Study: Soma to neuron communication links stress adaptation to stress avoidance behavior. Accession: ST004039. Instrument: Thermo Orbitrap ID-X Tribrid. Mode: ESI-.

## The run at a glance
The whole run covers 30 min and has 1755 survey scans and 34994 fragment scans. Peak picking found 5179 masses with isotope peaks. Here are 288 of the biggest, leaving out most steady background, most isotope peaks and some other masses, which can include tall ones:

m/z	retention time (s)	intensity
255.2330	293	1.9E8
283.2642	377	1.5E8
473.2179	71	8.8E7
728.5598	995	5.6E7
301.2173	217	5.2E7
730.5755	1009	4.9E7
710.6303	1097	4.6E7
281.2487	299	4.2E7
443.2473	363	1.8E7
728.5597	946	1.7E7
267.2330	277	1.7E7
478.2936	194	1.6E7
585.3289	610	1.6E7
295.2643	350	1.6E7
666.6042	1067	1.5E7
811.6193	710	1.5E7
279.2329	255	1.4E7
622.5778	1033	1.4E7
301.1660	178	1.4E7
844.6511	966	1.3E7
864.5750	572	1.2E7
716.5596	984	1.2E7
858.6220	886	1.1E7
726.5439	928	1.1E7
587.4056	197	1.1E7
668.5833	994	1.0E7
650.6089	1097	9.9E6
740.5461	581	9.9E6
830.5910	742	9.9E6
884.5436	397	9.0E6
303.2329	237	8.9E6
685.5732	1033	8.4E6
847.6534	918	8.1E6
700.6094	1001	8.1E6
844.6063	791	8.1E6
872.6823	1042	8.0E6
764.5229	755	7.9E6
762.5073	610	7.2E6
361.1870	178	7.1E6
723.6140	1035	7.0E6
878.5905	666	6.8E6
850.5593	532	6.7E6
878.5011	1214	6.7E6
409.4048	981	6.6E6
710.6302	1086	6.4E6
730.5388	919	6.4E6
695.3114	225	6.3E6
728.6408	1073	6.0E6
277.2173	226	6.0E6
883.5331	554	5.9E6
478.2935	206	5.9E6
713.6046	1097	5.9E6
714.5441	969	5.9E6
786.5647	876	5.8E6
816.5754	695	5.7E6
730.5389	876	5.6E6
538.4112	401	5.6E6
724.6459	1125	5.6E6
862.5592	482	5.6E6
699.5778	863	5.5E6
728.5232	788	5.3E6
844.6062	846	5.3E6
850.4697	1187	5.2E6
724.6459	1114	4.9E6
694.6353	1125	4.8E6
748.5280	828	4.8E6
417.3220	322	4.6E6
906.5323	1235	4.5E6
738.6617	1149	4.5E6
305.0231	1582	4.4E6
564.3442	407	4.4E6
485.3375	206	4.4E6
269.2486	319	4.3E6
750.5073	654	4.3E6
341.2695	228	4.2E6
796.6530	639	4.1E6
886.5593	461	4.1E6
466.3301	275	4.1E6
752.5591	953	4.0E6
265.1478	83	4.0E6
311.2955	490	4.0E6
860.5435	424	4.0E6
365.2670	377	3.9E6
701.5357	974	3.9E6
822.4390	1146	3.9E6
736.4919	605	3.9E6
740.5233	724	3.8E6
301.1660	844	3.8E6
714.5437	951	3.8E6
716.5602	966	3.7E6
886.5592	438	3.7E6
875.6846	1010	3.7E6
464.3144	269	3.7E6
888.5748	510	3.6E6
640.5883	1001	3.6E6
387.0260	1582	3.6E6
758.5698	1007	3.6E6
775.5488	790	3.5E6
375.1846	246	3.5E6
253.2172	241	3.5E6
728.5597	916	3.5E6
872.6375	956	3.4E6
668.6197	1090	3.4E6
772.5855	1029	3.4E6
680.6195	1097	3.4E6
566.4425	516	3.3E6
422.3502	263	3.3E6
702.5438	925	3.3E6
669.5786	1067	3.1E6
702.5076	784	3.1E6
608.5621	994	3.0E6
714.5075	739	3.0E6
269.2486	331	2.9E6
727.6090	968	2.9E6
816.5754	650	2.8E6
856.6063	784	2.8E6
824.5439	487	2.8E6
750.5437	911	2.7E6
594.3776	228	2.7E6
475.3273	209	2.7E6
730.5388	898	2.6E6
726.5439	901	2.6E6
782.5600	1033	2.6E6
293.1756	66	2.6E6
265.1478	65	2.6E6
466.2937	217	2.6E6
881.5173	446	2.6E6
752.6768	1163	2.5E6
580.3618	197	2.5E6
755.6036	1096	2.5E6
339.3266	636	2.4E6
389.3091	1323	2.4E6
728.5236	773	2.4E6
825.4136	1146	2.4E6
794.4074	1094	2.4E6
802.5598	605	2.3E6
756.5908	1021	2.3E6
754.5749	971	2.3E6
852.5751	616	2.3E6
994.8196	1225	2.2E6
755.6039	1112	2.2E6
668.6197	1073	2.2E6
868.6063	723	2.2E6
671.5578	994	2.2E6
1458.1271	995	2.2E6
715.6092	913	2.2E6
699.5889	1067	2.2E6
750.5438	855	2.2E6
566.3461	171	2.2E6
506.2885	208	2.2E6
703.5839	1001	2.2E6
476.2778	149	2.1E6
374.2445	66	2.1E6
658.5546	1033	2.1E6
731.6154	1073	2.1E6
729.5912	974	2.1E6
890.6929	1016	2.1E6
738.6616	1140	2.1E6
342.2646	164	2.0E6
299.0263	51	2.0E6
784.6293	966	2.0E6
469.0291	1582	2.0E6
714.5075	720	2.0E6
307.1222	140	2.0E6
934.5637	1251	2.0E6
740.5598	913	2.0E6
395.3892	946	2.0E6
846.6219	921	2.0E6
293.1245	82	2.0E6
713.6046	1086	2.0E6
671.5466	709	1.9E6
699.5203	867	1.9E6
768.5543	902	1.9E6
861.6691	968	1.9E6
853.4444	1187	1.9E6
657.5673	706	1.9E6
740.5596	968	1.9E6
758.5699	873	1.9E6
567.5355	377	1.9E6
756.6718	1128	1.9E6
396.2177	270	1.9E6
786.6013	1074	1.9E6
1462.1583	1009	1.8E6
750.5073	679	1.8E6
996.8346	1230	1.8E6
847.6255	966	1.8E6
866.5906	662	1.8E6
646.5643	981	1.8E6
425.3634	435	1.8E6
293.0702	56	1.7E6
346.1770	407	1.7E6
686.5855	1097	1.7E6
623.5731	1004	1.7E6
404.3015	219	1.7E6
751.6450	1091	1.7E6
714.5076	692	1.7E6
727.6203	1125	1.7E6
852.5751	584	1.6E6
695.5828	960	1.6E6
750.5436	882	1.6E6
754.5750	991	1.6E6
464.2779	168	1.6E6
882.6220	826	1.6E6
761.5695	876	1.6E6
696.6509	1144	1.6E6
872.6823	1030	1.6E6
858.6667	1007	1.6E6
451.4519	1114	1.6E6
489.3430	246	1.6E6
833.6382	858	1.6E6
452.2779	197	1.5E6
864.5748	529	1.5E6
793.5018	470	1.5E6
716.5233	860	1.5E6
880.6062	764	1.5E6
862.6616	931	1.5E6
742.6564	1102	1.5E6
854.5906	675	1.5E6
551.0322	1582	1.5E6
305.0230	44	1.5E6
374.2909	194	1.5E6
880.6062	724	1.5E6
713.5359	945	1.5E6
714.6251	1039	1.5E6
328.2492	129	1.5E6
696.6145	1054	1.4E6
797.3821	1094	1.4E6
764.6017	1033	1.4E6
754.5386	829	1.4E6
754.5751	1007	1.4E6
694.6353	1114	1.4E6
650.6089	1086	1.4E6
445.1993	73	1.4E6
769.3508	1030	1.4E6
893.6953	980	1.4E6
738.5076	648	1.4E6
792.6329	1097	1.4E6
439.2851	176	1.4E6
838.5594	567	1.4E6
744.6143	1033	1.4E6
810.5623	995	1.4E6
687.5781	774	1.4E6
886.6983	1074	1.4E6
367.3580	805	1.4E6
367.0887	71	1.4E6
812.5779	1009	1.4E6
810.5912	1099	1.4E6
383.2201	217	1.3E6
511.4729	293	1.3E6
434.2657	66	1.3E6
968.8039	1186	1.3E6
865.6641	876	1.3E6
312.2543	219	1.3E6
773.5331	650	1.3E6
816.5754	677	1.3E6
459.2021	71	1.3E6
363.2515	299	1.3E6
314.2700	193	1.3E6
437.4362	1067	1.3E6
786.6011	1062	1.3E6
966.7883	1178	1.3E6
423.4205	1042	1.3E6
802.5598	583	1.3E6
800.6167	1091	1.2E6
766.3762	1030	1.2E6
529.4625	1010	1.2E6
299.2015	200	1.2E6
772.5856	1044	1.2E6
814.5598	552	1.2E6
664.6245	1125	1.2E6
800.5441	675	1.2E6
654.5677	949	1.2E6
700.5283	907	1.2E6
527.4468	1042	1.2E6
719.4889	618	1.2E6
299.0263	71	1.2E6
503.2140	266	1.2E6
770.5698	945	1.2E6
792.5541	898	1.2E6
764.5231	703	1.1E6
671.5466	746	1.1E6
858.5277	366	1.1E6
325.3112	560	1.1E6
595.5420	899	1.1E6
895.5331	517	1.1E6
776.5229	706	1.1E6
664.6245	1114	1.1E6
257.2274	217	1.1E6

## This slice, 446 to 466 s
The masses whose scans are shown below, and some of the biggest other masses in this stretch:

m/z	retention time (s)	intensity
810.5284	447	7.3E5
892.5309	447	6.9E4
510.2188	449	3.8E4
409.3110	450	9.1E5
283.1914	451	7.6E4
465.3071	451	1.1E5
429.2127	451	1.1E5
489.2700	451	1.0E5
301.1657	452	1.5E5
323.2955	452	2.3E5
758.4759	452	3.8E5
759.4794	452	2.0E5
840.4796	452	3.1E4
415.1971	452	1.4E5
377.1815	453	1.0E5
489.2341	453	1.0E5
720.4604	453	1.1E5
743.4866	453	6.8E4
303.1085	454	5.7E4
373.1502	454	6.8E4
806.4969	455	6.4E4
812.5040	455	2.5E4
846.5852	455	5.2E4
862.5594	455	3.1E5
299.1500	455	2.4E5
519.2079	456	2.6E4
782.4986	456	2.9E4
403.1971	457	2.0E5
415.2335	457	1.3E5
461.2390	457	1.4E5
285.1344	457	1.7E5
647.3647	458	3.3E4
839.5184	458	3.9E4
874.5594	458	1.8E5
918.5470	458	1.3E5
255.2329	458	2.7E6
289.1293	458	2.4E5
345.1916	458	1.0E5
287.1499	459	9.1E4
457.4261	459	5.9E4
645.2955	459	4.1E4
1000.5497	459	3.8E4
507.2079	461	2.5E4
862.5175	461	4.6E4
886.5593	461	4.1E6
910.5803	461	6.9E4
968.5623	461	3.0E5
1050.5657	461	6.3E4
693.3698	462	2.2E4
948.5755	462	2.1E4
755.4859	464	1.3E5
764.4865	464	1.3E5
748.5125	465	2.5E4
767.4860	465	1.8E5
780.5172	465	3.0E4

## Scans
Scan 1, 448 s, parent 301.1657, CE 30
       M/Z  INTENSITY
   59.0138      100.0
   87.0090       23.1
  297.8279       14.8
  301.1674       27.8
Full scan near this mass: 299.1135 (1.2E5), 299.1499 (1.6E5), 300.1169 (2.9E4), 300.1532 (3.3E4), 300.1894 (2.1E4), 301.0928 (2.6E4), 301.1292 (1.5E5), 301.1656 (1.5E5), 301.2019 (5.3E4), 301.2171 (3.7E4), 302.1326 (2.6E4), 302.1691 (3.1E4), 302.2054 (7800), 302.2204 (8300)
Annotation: Ion formula C15H25O6-; adduct and structure open. (p = 0.91).
Peaks:
- 59.0138 C2H3O2-
- 87.0090 C3H3O3-
- 301.1674 precursor

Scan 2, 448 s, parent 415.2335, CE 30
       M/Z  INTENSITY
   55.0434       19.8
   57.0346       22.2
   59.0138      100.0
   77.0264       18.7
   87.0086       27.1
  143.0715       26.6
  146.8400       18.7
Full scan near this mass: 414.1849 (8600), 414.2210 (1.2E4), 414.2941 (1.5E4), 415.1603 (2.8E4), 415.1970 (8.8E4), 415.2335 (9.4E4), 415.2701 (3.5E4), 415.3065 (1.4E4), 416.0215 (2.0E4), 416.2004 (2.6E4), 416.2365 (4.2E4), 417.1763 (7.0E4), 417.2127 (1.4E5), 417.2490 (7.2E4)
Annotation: Ion formula C21H35O8-; adduct and structure open. (p = 0.98).
Peaks:
- 57.0346 C3H5O-
- 59.0138 C2H3O2-
- 87.0086 C3H3O3-
- 143.0715 C7H11O3-

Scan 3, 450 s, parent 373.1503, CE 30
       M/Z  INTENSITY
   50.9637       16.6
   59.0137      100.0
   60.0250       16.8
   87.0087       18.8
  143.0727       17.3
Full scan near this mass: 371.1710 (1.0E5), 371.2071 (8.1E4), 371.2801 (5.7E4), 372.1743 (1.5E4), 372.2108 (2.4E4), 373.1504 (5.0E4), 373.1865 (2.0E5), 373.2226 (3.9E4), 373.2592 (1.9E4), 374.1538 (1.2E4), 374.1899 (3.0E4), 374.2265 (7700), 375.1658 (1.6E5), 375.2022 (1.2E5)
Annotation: Ion formula probably C17H25O9-. A better scan would help confirm this. (p = 0.85) The spectrum may be mixed.
Peaks:
- 59.0137 C2H3O2-
- 87.0087 C3H3O3-

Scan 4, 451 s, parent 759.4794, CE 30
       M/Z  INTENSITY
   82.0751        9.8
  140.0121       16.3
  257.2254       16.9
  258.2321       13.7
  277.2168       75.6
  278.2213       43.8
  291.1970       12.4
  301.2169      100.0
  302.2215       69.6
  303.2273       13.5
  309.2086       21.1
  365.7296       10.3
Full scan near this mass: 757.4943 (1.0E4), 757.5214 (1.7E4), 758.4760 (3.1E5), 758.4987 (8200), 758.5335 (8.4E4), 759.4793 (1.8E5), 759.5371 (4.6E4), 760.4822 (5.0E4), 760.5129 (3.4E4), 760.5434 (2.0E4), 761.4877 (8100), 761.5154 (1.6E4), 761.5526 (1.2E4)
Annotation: Lipid PE 38:8 (C43H70NO8P, [M-H]-); chains and positions are not fixed. What was isolated is the M+1 isotope of that ion. (p = 0.92)

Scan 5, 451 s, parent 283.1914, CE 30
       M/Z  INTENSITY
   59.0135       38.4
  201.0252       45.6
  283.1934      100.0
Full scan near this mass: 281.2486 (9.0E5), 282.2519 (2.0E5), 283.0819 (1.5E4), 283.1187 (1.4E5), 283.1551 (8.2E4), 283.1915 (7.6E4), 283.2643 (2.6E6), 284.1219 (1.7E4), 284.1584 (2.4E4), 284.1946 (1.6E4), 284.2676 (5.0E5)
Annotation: Ion formula probably C16H27O4-. The spectrum may be mixed.

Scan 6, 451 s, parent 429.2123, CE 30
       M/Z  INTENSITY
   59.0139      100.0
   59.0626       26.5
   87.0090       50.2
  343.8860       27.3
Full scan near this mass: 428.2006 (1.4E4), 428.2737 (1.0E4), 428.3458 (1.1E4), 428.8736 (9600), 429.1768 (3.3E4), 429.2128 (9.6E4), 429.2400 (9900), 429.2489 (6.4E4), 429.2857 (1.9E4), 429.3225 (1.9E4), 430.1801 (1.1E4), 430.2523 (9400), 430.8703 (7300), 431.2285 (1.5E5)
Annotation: Ion formula probably C21H33O9-. A better scan would help confirm this. (p = 0.83) The spectrum may be mixed.
Peaks:
- 59.0139 C2H3O2-
- 87.0090 C3H3O3-

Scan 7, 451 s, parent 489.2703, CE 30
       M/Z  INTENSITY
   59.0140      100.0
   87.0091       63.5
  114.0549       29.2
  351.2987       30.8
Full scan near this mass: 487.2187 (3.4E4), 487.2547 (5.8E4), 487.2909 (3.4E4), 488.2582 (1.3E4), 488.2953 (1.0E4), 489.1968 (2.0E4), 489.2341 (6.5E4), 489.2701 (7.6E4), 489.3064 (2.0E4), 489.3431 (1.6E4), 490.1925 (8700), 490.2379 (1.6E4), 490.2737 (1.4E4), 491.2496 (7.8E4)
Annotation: Ion formula probably C24H41O10-. A better scan would help confirm this. (p = 0.81) The spectrum may be mixed.
Peaks:
- 59.0140 C2H3O2-
- 87.0091 C3H3O3-

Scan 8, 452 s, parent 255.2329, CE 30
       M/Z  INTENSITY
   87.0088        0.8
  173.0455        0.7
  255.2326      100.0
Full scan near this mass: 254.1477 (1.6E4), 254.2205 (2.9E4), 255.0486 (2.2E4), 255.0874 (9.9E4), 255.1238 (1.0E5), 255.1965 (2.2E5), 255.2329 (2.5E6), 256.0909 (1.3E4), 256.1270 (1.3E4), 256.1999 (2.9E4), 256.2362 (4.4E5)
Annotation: Ion formula probably C16H31O2-. A better scan would help confirm this.

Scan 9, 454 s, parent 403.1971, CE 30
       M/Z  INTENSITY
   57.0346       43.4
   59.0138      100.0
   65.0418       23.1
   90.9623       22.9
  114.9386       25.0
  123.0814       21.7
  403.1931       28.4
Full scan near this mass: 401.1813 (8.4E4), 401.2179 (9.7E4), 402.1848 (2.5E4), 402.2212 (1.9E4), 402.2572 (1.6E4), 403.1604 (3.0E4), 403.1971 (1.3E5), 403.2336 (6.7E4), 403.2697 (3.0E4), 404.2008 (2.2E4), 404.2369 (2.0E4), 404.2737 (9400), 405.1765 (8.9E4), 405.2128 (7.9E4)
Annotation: Ion formula probably C19H31O9-. (p = 0.80).
Peaks:
- 57.0346 C3H5O-
- 59.0138 C2H3O2-
- 123.0814 C8H11O-
- 403.1931 precursor

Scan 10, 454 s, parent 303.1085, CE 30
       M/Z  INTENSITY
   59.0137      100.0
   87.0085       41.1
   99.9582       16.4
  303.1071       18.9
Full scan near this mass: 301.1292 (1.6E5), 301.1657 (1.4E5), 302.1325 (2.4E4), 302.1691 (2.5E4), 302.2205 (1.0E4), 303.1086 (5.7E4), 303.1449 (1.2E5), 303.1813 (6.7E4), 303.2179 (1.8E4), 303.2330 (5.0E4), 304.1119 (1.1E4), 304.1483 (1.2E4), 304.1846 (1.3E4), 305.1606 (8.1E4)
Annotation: Ion formula probably C13H19O8-. (p = 0.73) The spectrum may be mixed.
Peaks:
- 59.0137 C2H3O2-
- 87.0085 C3H3O3-
- 303.1071 precursor

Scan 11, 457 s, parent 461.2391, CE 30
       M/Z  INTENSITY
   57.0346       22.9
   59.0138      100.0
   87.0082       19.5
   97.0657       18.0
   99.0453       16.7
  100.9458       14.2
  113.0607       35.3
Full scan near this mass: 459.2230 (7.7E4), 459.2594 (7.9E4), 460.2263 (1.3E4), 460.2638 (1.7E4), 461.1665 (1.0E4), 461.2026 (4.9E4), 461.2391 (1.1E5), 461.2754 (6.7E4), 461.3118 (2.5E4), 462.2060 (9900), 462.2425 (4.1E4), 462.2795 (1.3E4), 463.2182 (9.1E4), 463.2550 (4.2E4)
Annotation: Ion formula probably C22H37O10-. (p = 0.71) The spectrum may be mixed.
Peaks:
- 57.0346 C3H5O-
- 59.0138 C2H3O2-
- 87.0082 C3H3O3-
- 97.0657 C6H9O-
- 99.0453 C5H7O2-
- 113.0607 C6H9O2-

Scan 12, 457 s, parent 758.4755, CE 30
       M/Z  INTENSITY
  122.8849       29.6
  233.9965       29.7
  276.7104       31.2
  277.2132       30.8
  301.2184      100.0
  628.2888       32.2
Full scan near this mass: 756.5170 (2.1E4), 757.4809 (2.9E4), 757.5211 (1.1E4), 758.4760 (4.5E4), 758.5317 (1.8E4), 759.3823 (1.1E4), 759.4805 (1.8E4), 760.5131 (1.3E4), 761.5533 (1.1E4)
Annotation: Tentatively the lipid PE 38:8 (C43H70NO8P, [M-H]-). (p = 0.55)

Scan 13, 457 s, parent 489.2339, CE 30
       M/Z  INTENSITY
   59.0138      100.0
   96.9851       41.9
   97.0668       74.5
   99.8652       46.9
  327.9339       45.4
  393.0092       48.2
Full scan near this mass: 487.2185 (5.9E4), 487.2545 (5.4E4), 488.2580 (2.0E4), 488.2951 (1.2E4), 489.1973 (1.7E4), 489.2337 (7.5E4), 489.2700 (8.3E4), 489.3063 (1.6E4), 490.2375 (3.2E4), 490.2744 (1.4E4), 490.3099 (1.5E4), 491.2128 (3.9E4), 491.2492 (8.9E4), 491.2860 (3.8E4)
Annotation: Ion formula probably C23H37O11-. This ion alone may not settle the call. The spectrum may be mixed.

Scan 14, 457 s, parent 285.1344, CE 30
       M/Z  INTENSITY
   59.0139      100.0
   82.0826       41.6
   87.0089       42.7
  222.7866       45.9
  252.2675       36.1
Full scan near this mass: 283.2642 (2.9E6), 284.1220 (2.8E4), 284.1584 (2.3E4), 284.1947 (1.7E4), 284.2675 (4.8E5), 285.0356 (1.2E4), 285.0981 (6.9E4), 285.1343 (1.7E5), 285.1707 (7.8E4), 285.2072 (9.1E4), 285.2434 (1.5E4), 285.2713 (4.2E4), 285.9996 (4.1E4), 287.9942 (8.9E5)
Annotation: Ion formula probably C14H21O6-. (p = 0.64) The spectrum may be mixed.
Peaks:
- 59.0139 C2H3O2-
- 87.0089 C3H3O3-

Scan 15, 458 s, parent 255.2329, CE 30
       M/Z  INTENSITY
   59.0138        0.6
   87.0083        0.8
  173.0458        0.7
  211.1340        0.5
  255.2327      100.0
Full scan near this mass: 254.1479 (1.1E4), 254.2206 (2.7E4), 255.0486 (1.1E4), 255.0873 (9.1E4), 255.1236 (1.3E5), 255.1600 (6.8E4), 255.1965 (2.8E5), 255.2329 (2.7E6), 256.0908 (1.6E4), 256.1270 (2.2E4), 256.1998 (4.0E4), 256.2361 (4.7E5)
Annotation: Ion formula probably C16H31O2-. Possibly formed in the source.

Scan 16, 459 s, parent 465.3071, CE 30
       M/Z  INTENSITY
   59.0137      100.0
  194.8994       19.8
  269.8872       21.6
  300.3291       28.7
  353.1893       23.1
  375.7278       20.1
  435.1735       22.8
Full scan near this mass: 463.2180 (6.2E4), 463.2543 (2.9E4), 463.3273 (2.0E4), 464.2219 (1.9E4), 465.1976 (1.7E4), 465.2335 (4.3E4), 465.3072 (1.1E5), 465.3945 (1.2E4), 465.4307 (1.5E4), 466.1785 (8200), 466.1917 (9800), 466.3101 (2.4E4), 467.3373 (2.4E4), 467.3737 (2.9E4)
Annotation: Ranked ion formulas (unconfirmed): C23H45O9-, score 0.15.

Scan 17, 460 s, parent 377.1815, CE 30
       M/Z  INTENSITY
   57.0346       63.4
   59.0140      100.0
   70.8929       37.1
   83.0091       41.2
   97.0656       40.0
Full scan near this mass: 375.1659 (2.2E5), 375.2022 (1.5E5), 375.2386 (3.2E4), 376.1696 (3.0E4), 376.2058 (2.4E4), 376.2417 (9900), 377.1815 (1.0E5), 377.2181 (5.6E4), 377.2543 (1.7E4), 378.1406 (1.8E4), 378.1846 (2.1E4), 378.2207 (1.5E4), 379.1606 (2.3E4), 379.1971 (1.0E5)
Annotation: Ion formula C17H29O9-; adduct and structure open. A better scan would help confirm this. (p = 0.94).
Peaks:
- 57.0346 C3H5O-
- 59.0140 C2H3O2-
- 97.0656 C6H9O-

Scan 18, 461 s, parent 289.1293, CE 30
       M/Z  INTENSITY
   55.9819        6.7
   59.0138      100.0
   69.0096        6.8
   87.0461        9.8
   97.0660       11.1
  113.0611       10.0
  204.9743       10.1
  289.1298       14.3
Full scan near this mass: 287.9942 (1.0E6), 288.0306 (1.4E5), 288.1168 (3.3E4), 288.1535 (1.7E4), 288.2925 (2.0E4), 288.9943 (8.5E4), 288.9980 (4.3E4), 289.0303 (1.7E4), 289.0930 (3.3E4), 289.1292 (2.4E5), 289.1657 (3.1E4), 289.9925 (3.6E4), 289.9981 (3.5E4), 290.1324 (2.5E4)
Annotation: Ion formula probably C13H21O7-. (p = 0.80).
Peaks:
- 59.0138 C2H3O2-
- 87.0461 C4H7O2-
- 97.0660 C6H9O-
- 113.0611 C6H9O2-
- 289.1298 precursor

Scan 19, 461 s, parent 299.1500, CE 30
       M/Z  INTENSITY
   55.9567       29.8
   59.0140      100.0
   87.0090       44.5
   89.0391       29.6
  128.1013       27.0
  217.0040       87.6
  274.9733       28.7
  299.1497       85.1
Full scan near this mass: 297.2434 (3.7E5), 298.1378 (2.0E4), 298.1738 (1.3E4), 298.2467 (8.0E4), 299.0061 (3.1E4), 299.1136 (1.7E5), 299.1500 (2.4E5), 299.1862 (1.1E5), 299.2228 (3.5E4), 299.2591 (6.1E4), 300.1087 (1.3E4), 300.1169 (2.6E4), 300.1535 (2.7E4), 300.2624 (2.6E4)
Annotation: Ion formula C15H23O6-; adduct and structure open. A better scan would help confirm this. (p = 0.96) The spectrum may be mixed.
Peaks:
- 59.0140 C2H3O2-
- 87.0090 C3H3O3-
- 89.0391 C7H5-
- 299.1497 precursor

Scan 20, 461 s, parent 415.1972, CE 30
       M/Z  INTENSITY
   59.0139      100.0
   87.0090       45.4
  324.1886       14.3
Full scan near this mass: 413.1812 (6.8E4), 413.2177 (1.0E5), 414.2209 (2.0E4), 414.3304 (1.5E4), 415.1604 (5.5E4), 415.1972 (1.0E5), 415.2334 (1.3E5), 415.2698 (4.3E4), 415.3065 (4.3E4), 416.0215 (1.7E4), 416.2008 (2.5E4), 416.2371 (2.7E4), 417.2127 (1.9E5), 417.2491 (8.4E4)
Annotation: Ion formula probably C20H31O9-. (p = 0.85) The spectrum may be mixed.
Peaks:
- 59.0139 C2H3O2-
- 87.0090 C3H3O3-

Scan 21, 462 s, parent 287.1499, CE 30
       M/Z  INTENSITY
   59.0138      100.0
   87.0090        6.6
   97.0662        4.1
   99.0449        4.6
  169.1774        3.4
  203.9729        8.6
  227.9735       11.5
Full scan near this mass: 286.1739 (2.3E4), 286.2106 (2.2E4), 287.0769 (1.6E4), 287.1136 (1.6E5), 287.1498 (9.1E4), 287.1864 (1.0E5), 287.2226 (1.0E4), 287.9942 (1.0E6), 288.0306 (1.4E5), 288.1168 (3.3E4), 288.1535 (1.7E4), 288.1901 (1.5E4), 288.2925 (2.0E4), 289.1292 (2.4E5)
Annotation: Ion formula probably C14H23O6-. (p = 0.57) The spectrum may be mixed.
Peaks:
- 59.0138 C2H3O2-
- 87.0090 C3H3O3-
- 97.0662 C6H9O-
- 99.0449 C5H7O2-

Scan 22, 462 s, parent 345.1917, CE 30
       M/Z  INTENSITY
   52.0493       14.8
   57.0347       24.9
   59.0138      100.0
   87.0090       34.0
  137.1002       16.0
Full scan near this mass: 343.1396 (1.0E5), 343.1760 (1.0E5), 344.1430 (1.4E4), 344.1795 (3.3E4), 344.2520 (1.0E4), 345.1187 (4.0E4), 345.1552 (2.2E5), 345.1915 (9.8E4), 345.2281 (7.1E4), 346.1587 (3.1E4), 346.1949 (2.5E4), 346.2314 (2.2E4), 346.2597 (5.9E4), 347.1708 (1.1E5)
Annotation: Ion formula probably C17H29O7-. (p = 0.67) The spectrum may be mixed.
Peaks:
- 57.0347 C3H5O-
- 59.0138 C2H3O2-
- 87.0090 C3H3O3-

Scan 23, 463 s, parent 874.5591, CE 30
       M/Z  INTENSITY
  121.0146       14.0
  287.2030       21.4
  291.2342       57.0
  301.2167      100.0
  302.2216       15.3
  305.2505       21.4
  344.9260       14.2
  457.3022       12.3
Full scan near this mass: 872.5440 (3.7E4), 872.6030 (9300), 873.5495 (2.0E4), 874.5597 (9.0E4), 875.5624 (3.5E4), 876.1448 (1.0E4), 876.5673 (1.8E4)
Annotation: C49H81NO10P-; most likely C47H78NO8P as [M+CH3COO]-. No structure assigned. (p = 0.70).
Peaks:
- 121.0146 C3H5O5-
- 301.2167 C20H29O2-

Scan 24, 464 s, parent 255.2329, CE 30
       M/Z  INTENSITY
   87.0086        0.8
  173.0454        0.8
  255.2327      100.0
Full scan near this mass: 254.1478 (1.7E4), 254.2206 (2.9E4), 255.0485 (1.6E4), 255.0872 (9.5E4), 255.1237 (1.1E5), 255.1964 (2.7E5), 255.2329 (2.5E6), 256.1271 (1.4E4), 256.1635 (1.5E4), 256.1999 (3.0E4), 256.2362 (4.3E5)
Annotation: Ion formula probably C16H31O2-. A better scan would help confirm this.

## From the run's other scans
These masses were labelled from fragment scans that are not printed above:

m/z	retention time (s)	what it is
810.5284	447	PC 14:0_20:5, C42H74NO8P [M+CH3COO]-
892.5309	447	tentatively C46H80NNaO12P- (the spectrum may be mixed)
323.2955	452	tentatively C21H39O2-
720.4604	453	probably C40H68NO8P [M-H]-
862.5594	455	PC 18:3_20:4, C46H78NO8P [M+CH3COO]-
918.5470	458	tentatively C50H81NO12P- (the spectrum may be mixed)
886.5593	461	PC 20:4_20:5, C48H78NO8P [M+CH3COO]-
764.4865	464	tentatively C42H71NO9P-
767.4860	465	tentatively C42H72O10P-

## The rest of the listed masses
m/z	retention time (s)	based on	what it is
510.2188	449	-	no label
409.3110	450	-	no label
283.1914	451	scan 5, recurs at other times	tentatively C16H27O4- (the spectrum may be mixed) (perhaps background, or a peak's tail)
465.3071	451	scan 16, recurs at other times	no label (perhaps background, or a peak's tail)
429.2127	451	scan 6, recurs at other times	tentatively C21H33O9- (the spectrum may be mixed) (perhaps background, or a peak's tail)
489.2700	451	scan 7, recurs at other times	tentatively C24H41O10- (the spectrum may be mixed) (perhaps background, or a peak's tail)
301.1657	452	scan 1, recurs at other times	C15H25O6- (perhaps background, or a peak's tail)
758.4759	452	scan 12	tentatively PE 38:8, C43H70NO8P [M-H]-
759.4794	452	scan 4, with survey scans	probably an isotope peak of 758.4759
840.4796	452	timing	probably [M-H+CH3COONa]- of the molecule that gives 758.4759 (tentatively PE 38:8)
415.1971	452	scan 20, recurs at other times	tentatively C20H31O9- (the spectrum may be mixed) (perhaps background, or a peak's tail)
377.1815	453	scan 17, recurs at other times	probably C17H29O9- (perhaps background, or a peak's tail)
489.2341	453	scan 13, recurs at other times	tentatively C23H37O11- (the spectrum may be mixed) (perhaps background, or a peak's tail)
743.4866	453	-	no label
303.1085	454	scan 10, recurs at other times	tentatively C13H19O8- (the spectrum may be mixed) (perhaps background, or a peak's tail)
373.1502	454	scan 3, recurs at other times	tentatively C17H25O9- (the spectrum may be mixed) (perhaps background, or a peak's tail)
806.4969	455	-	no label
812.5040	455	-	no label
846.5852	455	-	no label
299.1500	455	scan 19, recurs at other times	probably C15H23O6- (the spectrum may be mixed) (perhaps background, or a peak's tail)
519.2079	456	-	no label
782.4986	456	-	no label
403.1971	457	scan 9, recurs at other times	tentatively C19H31O9- (perhaps background, or a peak's tail)
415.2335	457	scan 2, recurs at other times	C21H35O8- (perhaps background, or a peak's tail)
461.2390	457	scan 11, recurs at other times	tentatively C22H37O10- (the spectrum may be mixed) (perhaps background, or a peak's tail)
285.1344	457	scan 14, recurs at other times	tentatively C14H21O6- (the spectrum may be mixed) (perhaps background, or a peak's tail)
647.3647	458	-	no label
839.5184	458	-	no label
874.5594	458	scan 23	probably C47H78NO8P [M+CH3COO]-
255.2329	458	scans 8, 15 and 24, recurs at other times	tentatively C16H31O2- (perhaps background, or a peak's tail)
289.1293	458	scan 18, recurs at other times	tentatively C13H21O7- (perhaps background, or a peak's tail)
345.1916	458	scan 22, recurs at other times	tentatively C17H29O7- (the spectrum may be mixed) (perhaps background, or a peak's tail)
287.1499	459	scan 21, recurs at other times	tentatively C14H23O6- (the spectrum may be mixed) (perhaps background, or a peak's tail)
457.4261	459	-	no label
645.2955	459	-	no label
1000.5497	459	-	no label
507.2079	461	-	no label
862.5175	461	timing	probably [M+Cl]- of the molecule that gives 886.5593 (PC 20:4_20:5)
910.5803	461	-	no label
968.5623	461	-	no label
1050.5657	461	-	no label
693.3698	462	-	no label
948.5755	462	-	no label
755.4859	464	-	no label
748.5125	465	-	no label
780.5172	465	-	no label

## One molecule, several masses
- At 452 s, 2 masses probably come from one molecule, tentatively PE 38:8 (C43H70NO8P): 758.4759 [M-H]- and 840.4796 [M-H+CH3COONa]-.
- At 461 s, 2 masses probably come from one molecule, PC 20:4_20:5 (C48H78NO8P): 886.5593 [M+CH3COO]- and 862.5175 [M+Cl]-.